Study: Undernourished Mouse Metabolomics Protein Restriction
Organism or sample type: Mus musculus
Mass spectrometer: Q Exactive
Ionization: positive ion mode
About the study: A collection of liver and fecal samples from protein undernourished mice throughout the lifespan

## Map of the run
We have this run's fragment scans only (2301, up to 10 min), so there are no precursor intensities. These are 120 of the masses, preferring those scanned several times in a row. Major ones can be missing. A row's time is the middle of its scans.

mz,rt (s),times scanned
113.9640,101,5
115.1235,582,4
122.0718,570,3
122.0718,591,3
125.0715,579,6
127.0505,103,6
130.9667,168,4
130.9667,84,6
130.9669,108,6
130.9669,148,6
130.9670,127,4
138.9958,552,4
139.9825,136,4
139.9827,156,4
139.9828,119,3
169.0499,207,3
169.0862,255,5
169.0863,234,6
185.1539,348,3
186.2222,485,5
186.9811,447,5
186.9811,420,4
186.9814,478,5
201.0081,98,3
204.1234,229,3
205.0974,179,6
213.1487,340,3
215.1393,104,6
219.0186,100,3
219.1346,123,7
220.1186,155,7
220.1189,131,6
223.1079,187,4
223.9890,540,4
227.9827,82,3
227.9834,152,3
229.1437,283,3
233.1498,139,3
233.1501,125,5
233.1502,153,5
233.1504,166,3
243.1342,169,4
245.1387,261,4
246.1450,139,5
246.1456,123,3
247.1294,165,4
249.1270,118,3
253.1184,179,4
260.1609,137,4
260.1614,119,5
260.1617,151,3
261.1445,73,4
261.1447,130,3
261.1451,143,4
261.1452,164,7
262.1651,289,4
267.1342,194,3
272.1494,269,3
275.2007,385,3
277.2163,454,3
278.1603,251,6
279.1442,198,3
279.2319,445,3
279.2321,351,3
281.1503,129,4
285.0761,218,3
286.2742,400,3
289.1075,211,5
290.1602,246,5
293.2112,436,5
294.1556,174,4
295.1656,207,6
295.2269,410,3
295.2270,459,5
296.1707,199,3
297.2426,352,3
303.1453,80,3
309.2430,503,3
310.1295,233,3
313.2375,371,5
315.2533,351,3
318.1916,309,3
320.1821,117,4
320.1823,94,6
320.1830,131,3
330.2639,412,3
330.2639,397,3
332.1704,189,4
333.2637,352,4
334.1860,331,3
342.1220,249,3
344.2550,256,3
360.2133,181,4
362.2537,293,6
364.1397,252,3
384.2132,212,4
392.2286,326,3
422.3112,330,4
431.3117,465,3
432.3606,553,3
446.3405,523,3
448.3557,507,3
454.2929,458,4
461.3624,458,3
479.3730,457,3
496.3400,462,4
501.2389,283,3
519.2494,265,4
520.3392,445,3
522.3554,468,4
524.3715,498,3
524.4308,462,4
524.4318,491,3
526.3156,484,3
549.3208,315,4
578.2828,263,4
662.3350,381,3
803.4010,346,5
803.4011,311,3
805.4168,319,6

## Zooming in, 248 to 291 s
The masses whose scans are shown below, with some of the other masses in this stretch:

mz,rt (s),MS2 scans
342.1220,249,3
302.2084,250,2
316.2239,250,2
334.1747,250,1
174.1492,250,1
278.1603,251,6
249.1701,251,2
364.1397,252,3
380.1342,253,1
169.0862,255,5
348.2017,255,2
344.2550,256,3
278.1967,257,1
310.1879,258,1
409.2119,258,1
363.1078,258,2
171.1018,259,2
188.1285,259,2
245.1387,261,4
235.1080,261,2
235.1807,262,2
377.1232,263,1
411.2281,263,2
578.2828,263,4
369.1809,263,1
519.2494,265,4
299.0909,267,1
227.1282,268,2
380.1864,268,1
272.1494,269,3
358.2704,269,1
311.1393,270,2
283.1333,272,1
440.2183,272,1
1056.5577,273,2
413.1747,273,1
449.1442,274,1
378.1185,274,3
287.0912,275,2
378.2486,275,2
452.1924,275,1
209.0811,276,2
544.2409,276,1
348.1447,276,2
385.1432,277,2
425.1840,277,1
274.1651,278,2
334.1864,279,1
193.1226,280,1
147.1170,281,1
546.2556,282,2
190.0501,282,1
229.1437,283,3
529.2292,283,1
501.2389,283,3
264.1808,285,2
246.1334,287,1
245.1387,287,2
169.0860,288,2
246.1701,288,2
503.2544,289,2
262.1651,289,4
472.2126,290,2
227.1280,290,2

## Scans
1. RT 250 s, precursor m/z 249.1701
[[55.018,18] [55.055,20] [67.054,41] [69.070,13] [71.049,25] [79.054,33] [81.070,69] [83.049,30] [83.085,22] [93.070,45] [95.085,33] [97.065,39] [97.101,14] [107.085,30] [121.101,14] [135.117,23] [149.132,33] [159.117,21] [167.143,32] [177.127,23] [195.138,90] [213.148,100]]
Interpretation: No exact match. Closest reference: Dodecanedioic acid, O=C(O)CCCCCCCCCCC(=O)O ([M+H]+ 231.1591), shifted by +18.0106 (+H2O). 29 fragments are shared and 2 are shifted. Ion formula C12H25O5+. Treat the relationship as a lead only.
Peaks: m/z 55.055 C4H7+; m/z 67.054 C5H7+; m/z 69.070 C5H9+; m/z 71.049 C4H7O+; m/z 79.054 C6H7+; m/z 81.070 C6H9+; m/z 83.049 C5H7O+; m/z 83.085 C6H11+; m/z 93.070 C7H9+; m/z 95.085 C7H11+; m/z 97.065 C6H9O+; m/z 97.101 C7H13+; m/z 107.085 C8H11+; m/z 121.101 C9H13+; m/z 135.117 C10H15+; m/z 149.132 C11H17+; m/z 159.117 C12H15+; m/z 167.143 C11H19O+; m/z 177.127 C12H17O+; m/z 195.138 C12H19O2+; m/z 213.148 C12H21O3+

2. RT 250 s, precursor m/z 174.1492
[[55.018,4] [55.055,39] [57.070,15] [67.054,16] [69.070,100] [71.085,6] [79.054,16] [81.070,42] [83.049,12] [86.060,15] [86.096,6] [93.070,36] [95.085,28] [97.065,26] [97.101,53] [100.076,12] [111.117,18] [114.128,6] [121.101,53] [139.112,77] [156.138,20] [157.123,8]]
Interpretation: The ion is C9H20NO2+.
Peaks: m/z 55.018 C3H3O+; m/z 55.055 C4H7+; m/z 57.070 C4H9+; m/z 67.054 C5H7+; m/z 69.070 C5H9+; m/z 71.085 C5H11+; m/z 79.054 C6H7+; m/z 81.070 C6H9+; m/z 83.049 C5H7O+; m/z 86.060 C4H8NO+; m/z 86.096 C5H12N+; m/z 93.070 C7H9+; m/z 95.085 C7H11+; m/z 97.065 C6H9O+; m/z 97.101 C7H13+; m/z 100.076 C5H10NO+; m/z 111.117 C8H15+; m/z 114.128 C7H16N+; m/z 121.101 C9H13+; m/z 139.112 C9H15O+; m/z 156.138 C9H18NO+; m/z 157.123 C9H17O2+

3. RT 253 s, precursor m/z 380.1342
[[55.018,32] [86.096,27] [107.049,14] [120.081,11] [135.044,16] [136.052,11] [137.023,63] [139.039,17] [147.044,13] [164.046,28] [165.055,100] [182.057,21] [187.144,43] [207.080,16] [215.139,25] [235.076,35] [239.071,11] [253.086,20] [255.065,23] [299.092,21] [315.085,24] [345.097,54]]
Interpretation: Tentative composition C18H22NO8+.
Peaks: m/z 55.018 C3H3O+; m/z 86.096 C5H12N+; m/z 107.049 C7H7O+; m/z 120.081 C8H10N+; m/z 135.044 C8H7O2+; m/z 136.052 C8H8O2+•; m/z 137.023 C7H5O3+; m/z 139.039 C7H7O3+; m/z 147.044 C9H7O2+; m/z 164.046 C9H8O3+•; m/z 165.055 C9H9O3+; m/z 182.057 C9H10O4+•; m/z 207.080 C15H11O+; m/z 235.076 C16H11O2+; m/z 239.071 C15H11O3+; m/z 253.086 C16H13O3+; m/z 255.065 C15H11O4+; m/z 299.092 C17H15O5+; m/z 345.097 C18H17O7+

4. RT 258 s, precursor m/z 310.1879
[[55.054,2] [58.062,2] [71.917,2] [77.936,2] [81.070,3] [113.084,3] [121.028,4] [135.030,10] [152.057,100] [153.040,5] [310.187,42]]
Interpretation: Tentative composition C14H24N5O3+.
Peaks: m/z 135.030 C5H3N4O+; m/z 152.057 C5H6N5O+; m/z 153.040 C5H5N4O2+; m/z 310.187 C14H24N5O3+ (precursor)

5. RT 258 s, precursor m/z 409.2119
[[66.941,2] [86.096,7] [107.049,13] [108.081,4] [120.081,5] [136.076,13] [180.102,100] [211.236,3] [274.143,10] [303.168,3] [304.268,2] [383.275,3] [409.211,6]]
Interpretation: Ion C24H29N2O4+, likely [M+H]+ of C24H28N2O4; structure open.
Peaks: m/z 86.096 C5H12N+; m/z 107.049 C7H7O+; m/z 120.081 C8H10N+; m/z 136.076 C8H10NO+; m/z 180.102 C10H14NO2+; m/z 274.143 C16H20NO3+; m/z 409.211 C24H29N2O4+ (precursor)

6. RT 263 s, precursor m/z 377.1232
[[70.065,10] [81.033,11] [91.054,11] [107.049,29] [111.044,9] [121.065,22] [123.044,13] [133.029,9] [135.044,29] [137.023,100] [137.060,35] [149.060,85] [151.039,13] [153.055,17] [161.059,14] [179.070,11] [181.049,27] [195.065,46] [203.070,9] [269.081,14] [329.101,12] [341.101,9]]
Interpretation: Ion C19H21O8+, likely [M+H]+ of C19H20O8; structure open.
Peaks: m/z 81.033 C5H5O+; m/z 91.054 C7H7+; m/z 107.049 C7H7O+; m/z 111.044 C6H7O2+; m/z 121.065 C8H9O+; m/z 123.044 C7H7O2+; m/z 133.029 C8H5O2+; m/z 135.044 C8H7O2+; m/z 137.023 C7H5O3+; m/z 137.060 C8H9O2+; m/z 149.060 C9H9O2+; m/z 151.039 C8H7O3+; m/z 153.055 C8H9O3+; m/z 161.059 C10H9O2+; m/z 179.070 C10H11O3+; m/z 181.049 C9H9O4+; m/z 195.065 C10H11O4+; m/z 203.070 C12H11O3+; m/z 269.081 C16H13O4+; m/z 329.101 C18H17O6+; m/z 341.101 C19H17O6+

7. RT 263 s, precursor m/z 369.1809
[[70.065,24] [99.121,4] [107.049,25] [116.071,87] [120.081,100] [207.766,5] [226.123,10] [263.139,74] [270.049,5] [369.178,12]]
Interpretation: Ion C21H25N2O4+, likely [M+H]+ of C21H24N2O4; structure open.
Peaks: m/z 70.065 C4H8N+; m/z 107.049 C7H7O+; m/z 116.071 C5H10NO2+; m/z 120.081 C8H10N+; m/z 226.123 C15H16NO+; m/z 263.139 C14H19N2O3+; m/z 369.178 C21H25N2O4+ (precursor)
Ranked candidates for C21H24N2O4 [M+H]+: 0.24 O=C(O)C1CCCN1C(=O)C(Cc1ccccc1)NCc1ccccc1O (in silico); 0.76 none of these

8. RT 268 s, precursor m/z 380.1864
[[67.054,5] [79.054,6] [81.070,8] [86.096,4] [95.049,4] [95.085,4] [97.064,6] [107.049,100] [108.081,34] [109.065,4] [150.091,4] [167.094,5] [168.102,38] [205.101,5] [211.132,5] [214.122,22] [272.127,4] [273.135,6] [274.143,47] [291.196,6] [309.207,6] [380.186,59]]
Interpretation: Level 4: C23H26NO4+.
Peaks: m/z 67.054 C5H7+; m/z 79.054 C6H7+; m/z 81.070 C6H9+; m/z 95.049 C6H7O+; m/z 95.085 C7H11+; m/z 97.064 C6H9O+; m/z 107.049 C7H7O+; m/z 108.081 C7H10N+; m/z 150.091 C9H12NO+; m/z 168.102 C9H14NO2+; m/z 205.101 C16H13+; m/z 211.132 C12H19O3+; m/z 214.122 C14H16NO+; m/z 274.143 C16H20NO3+; m/z 380.186 C23H26NO4+ (precursor)

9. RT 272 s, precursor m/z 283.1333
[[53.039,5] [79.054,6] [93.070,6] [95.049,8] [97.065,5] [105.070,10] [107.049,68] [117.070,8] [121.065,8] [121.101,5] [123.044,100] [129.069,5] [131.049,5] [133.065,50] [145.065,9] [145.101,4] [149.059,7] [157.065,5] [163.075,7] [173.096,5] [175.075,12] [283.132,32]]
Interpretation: The ion is C18H19O3+.
Peaks: m/z 53.039 C4H5+; m/z 79.054 C6H7+; m/z 93.070 C7H9+; m/z 95.049 C6H7O+; m/z 97.065 C6H9O+; m/z 105.070 C8H9+; m/z 107.049 C7H7O+; m/z 117.070 C9H9+; m/z 121.065 C8H9O+; m/z 121.101 C9H13+; m/z 123.044 C7H7O2+; m/z 129.069 C10H9+; m/z 131.049 C9H7O+; m/z 133.065 C9H9O+; m/z 145.065 C10H9O+; m/z 145.101 C11H13+; m/z 149.059 C9H9O2+; m/z 157.065 C11H9O+; m/z 163.075 C10H11O2+; m/z 173.096 C12H13O+; m/z 175.075 C11H11O2+; m/z 283.132 C18H19O3+ (precursor)

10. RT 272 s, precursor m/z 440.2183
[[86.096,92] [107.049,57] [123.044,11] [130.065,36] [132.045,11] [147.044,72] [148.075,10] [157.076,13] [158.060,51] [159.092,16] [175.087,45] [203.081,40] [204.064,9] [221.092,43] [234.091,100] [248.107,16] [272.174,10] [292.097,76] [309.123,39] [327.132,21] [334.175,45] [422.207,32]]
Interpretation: Level 4: C24H29N3O5 | [M+H]+.
Peaks: m/z 86.096 C5H12N+; m/z 107.049 C7H7O+; m/z 123.044 C7H7O2+; m/z 130.065 C9H8N+; m/z 132.045 C8H6NO+; m/z 147.044 C9H7O2+; m/z 148.075 C9H10NO+; m/z 157.076 C10H9N2+; m/z 158.060 C10H8NO+; m/z 159.092 C10H11N2+; m/z 175.087 C10H11N2O+; m/z 203.081 C11H11N2O2+; m/z 221.092 C11H13N2O3+; m/z 234.091 C16H12NO+; m/z 248.107 C17H14NO+; m/z 292.097 C18H14NO3+; m/z 309.123 C18H17N2O3+; m/z 334.175 C17H24N3O4+; m/z 422.207 C24H28N3O4+

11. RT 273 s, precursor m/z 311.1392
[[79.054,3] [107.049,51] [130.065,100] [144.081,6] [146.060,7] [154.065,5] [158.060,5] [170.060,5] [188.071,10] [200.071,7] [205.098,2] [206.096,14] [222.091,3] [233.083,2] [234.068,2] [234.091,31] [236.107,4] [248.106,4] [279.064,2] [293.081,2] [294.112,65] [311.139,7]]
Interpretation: Tentatively O=C(O)C(Cc1c[nH]c2ccccc12)NCc1ccc(O)cc1 or a related isomer (C18H18N2O3, [M+H]+).
Peaks: m/z 107.049 C7H7O+; m/z 130.065 C9H8N+; m/z 144.081 C10H10N+; m/z 146.060 C9H8NO+; m/z 154.065 C11H8N+; m/z 158.060 C10H8NO+; m/z 170.060 C11H8NO+; m/z 188.071 C11H10NO2+; m/z 200.071 C12H10NO2+; m/z 206.096 C15H12N+; m/z 234.091 C16H12NO+; m/z 236.107 C16H14NO+; m/z 248.106 C17H14NO+; m/z 294.112 C18H16NO3+; m/z 311.139 C18H19N2O3+ (precursor)
Ranked candidates for C18H18N2O3 [M+H]+: 0.31 O=C(O)C(Cc1c[nH]c2ccccc12)NCc1ccc(O)cc1; 0.69 none of these

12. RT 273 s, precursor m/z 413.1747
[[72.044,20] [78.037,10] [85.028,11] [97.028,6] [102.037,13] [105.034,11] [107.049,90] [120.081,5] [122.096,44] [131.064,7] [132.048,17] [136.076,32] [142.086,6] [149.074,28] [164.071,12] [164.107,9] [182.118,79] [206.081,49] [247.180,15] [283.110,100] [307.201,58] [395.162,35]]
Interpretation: Tentative composition C19H29N2O6S+.
Peaks: m/z 72.044 C3H6NO+; m/z 78.037 C2H8NS+; m/z 85.028 C4H5O2+; m/z 97.028 C5H5O2+; m/z 102.037 C4H8NS+; m/z 105.034 C7H5O+; m/z 107.049 C7H7O+; m/z 120.081 C8H10N+; m/z 122.096 C8H12N+; m/z 131.064 C5H11N2S+; m/z 132.048 C5H10NOS+; m/z 136.076 C8H10NO+; m/z 142.086 C7H12NO2+; m/z 149.074 C5H13N2OS+; m/z 164.071 C9H10NO2+; m/z 164.107 C10H14NO+; m/z 182.118 C10H16NO2+; m/z 206.081 C11H12NO3+; m/z 247.180 C15H23N2O+; m/z 283.110 C13H19N2O3S+; m/z 307.201 C17H27N2O3+; m/z 395.162 C19H27N2O5S+

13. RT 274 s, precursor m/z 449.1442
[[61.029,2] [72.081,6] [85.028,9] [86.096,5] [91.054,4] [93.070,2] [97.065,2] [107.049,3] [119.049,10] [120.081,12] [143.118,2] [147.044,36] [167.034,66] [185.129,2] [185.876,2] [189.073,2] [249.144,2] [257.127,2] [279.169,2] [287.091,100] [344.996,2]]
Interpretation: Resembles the [M+H]+ spectrum of naringenin-7-O-glucoside (O=C1CC(c2ccc(O)cc2)Oc2cc(OC3OC(CO)C(O)C(O)C3O)cc(O)c21, m/z 435.1286); the precursor differs by +CH2. 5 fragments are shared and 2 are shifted. Likely C22H24O10, observed as [M+H]+. Reads as one more CH2 (methylated form or homolog). The formula is firmer than the structure.
Peaks: m/z 85.028 C4H5O2+; m/z 91.054 C7H7+; m/z 107.049 C7H7O+; m/z 119.049 C8H7O+; m/z 147.044 C9H7O2+; m/z 167.034 C8H7O4+; m/z 287.091 C16H15O5+

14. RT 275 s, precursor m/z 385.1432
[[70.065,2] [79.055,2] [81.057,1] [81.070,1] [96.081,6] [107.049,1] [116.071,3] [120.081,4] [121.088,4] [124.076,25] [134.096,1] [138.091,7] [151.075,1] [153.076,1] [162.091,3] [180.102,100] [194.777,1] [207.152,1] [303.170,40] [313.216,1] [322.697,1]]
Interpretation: Small ions: 138.091 C8H12NO+, 124.076 C7H10NO+, 96.081 C6H10N+. Formula candidates: C17H25N2O6S+, score 0.48. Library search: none.

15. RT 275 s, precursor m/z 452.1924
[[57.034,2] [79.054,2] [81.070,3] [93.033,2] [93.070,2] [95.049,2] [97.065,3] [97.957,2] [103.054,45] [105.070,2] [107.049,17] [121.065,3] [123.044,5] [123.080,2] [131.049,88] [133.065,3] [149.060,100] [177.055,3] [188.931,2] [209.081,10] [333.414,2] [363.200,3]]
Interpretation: Formula candidates: C22H30NO9+, score 0.78. If right, neutral C22H26O9, [M+NH4]+. Assuming C22H30NO9+: assigned ions: 209.081 C11H13O4+, 149.060 C9H9O2+, 131.049 C9H7O+, 123.044 C7H7O2+, 107.049 C7H7O+, 103.054 C8H7+. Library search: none.

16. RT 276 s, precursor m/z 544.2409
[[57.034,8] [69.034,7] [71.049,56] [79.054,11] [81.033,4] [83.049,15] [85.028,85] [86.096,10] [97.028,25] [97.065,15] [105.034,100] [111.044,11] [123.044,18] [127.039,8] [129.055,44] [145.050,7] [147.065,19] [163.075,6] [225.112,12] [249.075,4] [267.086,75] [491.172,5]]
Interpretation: Ion C25H38NO12+, likely [M+NH4]+ of C25H34O12; structure open.
Peaks: m/z 57.034 C3H5O+; m/z 69.034 C4H5O+; m/z 71.049 C4H7O+; m/z 79.054 C6H7+; m/z 81.033 C5H5O+; m/z 83.049 C5H7O+; m/z 85.028 C4H5O2+; m/z 97.028 C5H5O2+; m/z 97.065 C6H9O+; m/z 105.034 C7H5O+; m/z 111.044 C6H7O2+; m/z 123.044 C7H7O2+; m/z 127.039 C6H7O3+; m/z 129.055 C6H9O3+; m/z 145.050 C6H9O4+; m/z 147.065 C6H11O4+; m/z 163.075 C10H11O2+; m/z 225.112 C12H17O4+; m/z 249.075 C13H13O5+; m/z 267.086 C13H15O6+

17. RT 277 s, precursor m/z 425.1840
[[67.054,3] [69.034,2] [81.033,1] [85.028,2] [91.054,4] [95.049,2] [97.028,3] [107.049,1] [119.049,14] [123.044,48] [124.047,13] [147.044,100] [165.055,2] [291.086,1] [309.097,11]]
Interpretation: Formula candidates: C20H30N2O6P+, score 0.52. If right, neutral C20H29N2O6P, [M+H]+. Assuming C20H30N2O6P+: peaks explained: 147.044 C9H7O2+, 123.044 C7H7O2+, 119.049 C8H7O+, 91.054 C7H7+. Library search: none.

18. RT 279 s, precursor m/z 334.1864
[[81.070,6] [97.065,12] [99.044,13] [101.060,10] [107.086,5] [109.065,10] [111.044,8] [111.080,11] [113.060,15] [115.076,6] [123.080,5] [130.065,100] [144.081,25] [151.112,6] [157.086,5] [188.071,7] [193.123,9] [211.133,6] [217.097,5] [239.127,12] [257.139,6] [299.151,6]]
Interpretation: Tentative composition C15H28NO7+. The call may need more than this one scan.
Peaks: m/z 81.070 C6H9+; m/z 97.065 C6H9O+; m/z 99.044 C5H7O2+; m/z 101.060 C5H9O2+; m/z 107.086 C8H11+; m/z 109.065 C7H9O+; m/z 111.044 C6H7O2+; m/z 111.080 C7H11O+; m/z 113.060 C6H9O2+; m/z 115.076 C6H11O2+; m/z 123.080 C8H11O+; m/z 130.065 C9H8N+; m/z 144.081 C10H10N+; m/z 151.112 C10H15O+; m/z 157.086 C8H13O3+; m/z 193.123 C12H17O2+; m/z 211.133 C12H19O3+; m/z 239.127 C13H19O4+; m/z 257.139 C13H21O5+

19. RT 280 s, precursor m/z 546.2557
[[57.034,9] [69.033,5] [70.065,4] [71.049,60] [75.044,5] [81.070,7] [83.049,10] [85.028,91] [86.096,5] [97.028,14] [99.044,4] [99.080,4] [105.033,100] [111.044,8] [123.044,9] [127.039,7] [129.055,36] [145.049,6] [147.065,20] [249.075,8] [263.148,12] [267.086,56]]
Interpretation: Ion C25H40NO12+, likely [M+NH4]+ of C25H36O12; structure open.
Peaks: m/z 57.034 C3H5O+; m/z 69.033 C4H5O+; m/z 71.049 C4H7O+; m/z 75.044 C3H7O2+; m/z 81.070 C6H9+; m/z 83.049 C5H7O+; m/z 85.028 C4H5O2+; m/z 97.028 C5H5O2+; m/z 99.080 C6H11O+; m/z 105.033 C7H5O+; m/z 111.044 C6H7O2+; m/z 123.044 C7H7O2+; m/z 127.039 C6H7O3+; m/z 129.055 C6H9O3+; m/z 145.049 C6H9O4+; m/z 147.065 C6H11O4+; m/z 249.075 C13H13O5+; m/z 263.148 C12H23O6+; m/z 267.086 C13H15O6+

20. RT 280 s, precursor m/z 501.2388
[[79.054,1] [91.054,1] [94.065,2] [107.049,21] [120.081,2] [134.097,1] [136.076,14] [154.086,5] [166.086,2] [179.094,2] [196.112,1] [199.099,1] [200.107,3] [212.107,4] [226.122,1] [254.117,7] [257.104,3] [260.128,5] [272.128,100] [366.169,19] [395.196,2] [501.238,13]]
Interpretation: Tentative composition C30H33N2O5+.
Peaks: m/z 107.049 C7H7O+; m/z 136.076 C8H10NO+; m/z 154.086 C8H12NO2+; m/z 212.107 C14H14NO+; m/z 254.117 C16H16NO2+; m/z 260.128 C15H18NO3+; m/z 272.128 C16H18NO3+; m/z 366.169 C22H24NO4+; m/z 501.238 C30H33N2O5+ (precursor)

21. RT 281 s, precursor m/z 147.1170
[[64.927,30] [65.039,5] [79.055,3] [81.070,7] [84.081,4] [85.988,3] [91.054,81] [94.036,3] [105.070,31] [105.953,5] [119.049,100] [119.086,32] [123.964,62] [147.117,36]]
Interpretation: Tentative composition C11H15+. Possibly formed in the source.

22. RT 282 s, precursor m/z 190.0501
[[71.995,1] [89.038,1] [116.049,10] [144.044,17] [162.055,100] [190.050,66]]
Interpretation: [M+H]+ of C10H7NO3, probably Kynurenic acid, O=C(O)c1cc(=O)c2ccccc2[nH]1.
Peaks: m/z 116.049 C8H6N+; m/z 144.044 C9H6NO+; m/z 162.055 C9H8NO2+; m/z 190.050 C10H8NO3+ (precursor)
Ranked candidates for C10H7NO3 [M+H]+: 0.79 Kynurenic acid, O=C(O)c1cc(=O)c2ccccc2[nH]1; 0.05 8-hydroxy-2-quinolinecarboxylic acid, O=C(O)c1ccc2cccc(O)c2n1; 0.16 none of these

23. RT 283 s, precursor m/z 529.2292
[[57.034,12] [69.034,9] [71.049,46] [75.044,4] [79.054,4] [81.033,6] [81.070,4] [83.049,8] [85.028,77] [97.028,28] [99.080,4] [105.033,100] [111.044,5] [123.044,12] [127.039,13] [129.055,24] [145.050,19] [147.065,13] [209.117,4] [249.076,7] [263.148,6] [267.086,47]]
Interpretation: Comes out with scan 19, and the two masses fit one molecule, C25H36O12, as [M+NH4]+ there and [M+H]+ here. That would make the ion C25H37O12+.
Peaks: m/z 57.034 C3H5O+; m/z 69.034 C4H5O+; m/z 71.049 C4H7O+; m/z 75.044 C3H7O2+; m/z 79.054 C6H7+; m/z 81.033 C5H5O+; m/z 81.070 C6H9+; m/z 83.049 C5H7O+; m/z 85.028 C4H5O2+; m/z 97.028 C5H5O2+; m/z 105.033 C7H5O+; m/z 111.044 C6H7O2+; m/z 123.044 C7H7O2+; m/z 127.039 C6H7O3+; m/z 129.055 C6H9O3+; m/z 145.050 C6H9O4+; m/z 147.065 C6H11O4+; m/z 249.076 C13H13O5+; m/z 267.086 C13H15O6+

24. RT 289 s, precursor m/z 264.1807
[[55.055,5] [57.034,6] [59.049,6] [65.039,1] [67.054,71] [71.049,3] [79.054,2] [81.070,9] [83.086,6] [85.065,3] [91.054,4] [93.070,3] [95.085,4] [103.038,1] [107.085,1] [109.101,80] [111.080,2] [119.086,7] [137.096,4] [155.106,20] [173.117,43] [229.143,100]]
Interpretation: A weak lead: MG 9:1;O, C12H22O5, [M+NH4]+.
Peaks: m/z 55.055 C4H7+; m/z 57.034 C3H5O+; m/z 59.049 C3H7O+; m/z 67.054 C5H7+; m/z 81.070 C6H9+; m/z 83.086 C6H11+; m/z 95.085 C7H11+; m/z 109.101 C8H13+; m/z 119.086 C9H11+; m/z 155.106 C9H15O2+; m/z 173.117 C9H17O3+; m/z 229.143 C12H21O4+

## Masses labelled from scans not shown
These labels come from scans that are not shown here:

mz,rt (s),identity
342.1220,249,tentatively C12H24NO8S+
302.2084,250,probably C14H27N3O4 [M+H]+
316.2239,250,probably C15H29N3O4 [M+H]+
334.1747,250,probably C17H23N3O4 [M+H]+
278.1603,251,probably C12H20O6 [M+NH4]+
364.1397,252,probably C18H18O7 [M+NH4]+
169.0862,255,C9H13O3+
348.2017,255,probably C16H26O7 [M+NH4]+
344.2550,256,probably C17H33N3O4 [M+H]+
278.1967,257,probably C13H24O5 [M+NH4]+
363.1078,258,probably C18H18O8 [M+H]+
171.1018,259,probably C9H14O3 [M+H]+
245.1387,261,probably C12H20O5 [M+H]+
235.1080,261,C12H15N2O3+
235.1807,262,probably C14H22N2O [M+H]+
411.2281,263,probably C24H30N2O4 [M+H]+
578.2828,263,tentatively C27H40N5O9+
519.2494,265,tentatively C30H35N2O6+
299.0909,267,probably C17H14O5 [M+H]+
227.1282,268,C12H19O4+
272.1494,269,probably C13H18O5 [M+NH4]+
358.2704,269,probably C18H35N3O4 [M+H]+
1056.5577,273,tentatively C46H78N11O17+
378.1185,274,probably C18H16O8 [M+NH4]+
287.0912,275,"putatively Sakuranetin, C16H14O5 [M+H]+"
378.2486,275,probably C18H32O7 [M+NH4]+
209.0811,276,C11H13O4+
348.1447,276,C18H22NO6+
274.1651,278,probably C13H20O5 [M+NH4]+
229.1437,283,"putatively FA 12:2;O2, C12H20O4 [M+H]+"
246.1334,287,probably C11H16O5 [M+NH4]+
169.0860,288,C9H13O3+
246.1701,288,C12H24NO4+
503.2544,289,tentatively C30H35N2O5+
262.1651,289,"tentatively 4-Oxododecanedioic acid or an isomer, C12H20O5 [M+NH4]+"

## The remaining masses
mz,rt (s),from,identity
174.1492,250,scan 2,C9H20NO2+
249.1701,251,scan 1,C12H25O5+
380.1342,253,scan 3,tentatively C18H22NO8+
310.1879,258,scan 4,tentatively C14H24N5O3+
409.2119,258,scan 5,probably C24H28N2O4 [M+H]+
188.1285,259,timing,probably [M+NH4]+ of the molecule that gives 171.1018 (C9H14O3)
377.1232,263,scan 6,probably C19H20O8 [M+H]+
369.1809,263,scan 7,probably C21H24N2O4 [M+H]+
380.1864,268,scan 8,C23H26NO4+
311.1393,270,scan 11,"tentatively O=C(O)C(Cc1c[nH]c2ccccc12)NCc1ccc(O)cc1 or an isomer, C18H18N2O3 [M+H]+"
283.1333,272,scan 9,C18H19O3+
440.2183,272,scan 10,probably C24H29N3O5 [M+H]+
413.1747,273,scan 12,tentatively C19H29N2O6S+
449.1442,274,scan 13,probably C22H24O10 [M+H]+
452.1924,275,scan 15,unknown
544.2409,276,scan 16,probably C25H34O12 [M+NH4]+
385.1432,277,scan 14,unknown
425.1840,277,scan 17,unknown
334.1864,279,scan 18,tentatively C15H28NO7+
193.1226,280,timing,probably [M+H-2H2O]+ of the molecule that gives 229.1437 (putatively FA 12:2;O2)
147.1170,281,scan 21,tentatively C11H15+
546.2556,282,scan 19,probably C25H36O12 [M+NH4]+
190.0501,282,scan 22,"likely Kynurenic acid, C10H7NO3 [M+H]+"
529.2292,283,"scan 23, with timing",probably [M+H]+ of the molecule that gives 546.2556 (C25H36O12)
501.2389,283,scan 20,tentatively C30H33N2O5+
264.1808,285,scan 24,"tentatively MG 9:1;O, C12H22O5 [M+NH4]+"
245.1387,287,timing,probably [M+H]+ of the molecule that gives 262.1651 (tentatively 4-Oxododecanedioic acid or an isomer)
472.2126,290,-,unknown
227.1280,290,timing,probably [M+H-H2O]+ of the molecule that gives 262.1651 (tentatively 4-Oxododecanedioic acid or an isomer)

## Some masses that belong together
- At 259 s, 2 masses probably come from one molecule, C9H14O3: 171.1018 [M+H]+ and 188.1285 [M+NH4]+.
- At 282 s, 2 masses probably come from one molecule, C25H36O12: 546.2556 [M+NH4]+ and 529.2292 [M+H]+.
- At 283 s, 2 masses probably come from one molecule, putatively FA 12:2;O2 (C12H20O4): 229.1437 [M+H]+ and 193.1226 [M+H-2H2O]+.
- At 289 s, 3 masses probably come from one molecule, tentatively 4-Oxododecanedioic acid or an isomer (C12H20O5): 262.1651 [M+NH4]+, 245.1387 [M+H]+ and 227.1280 [M+H-H2O]+.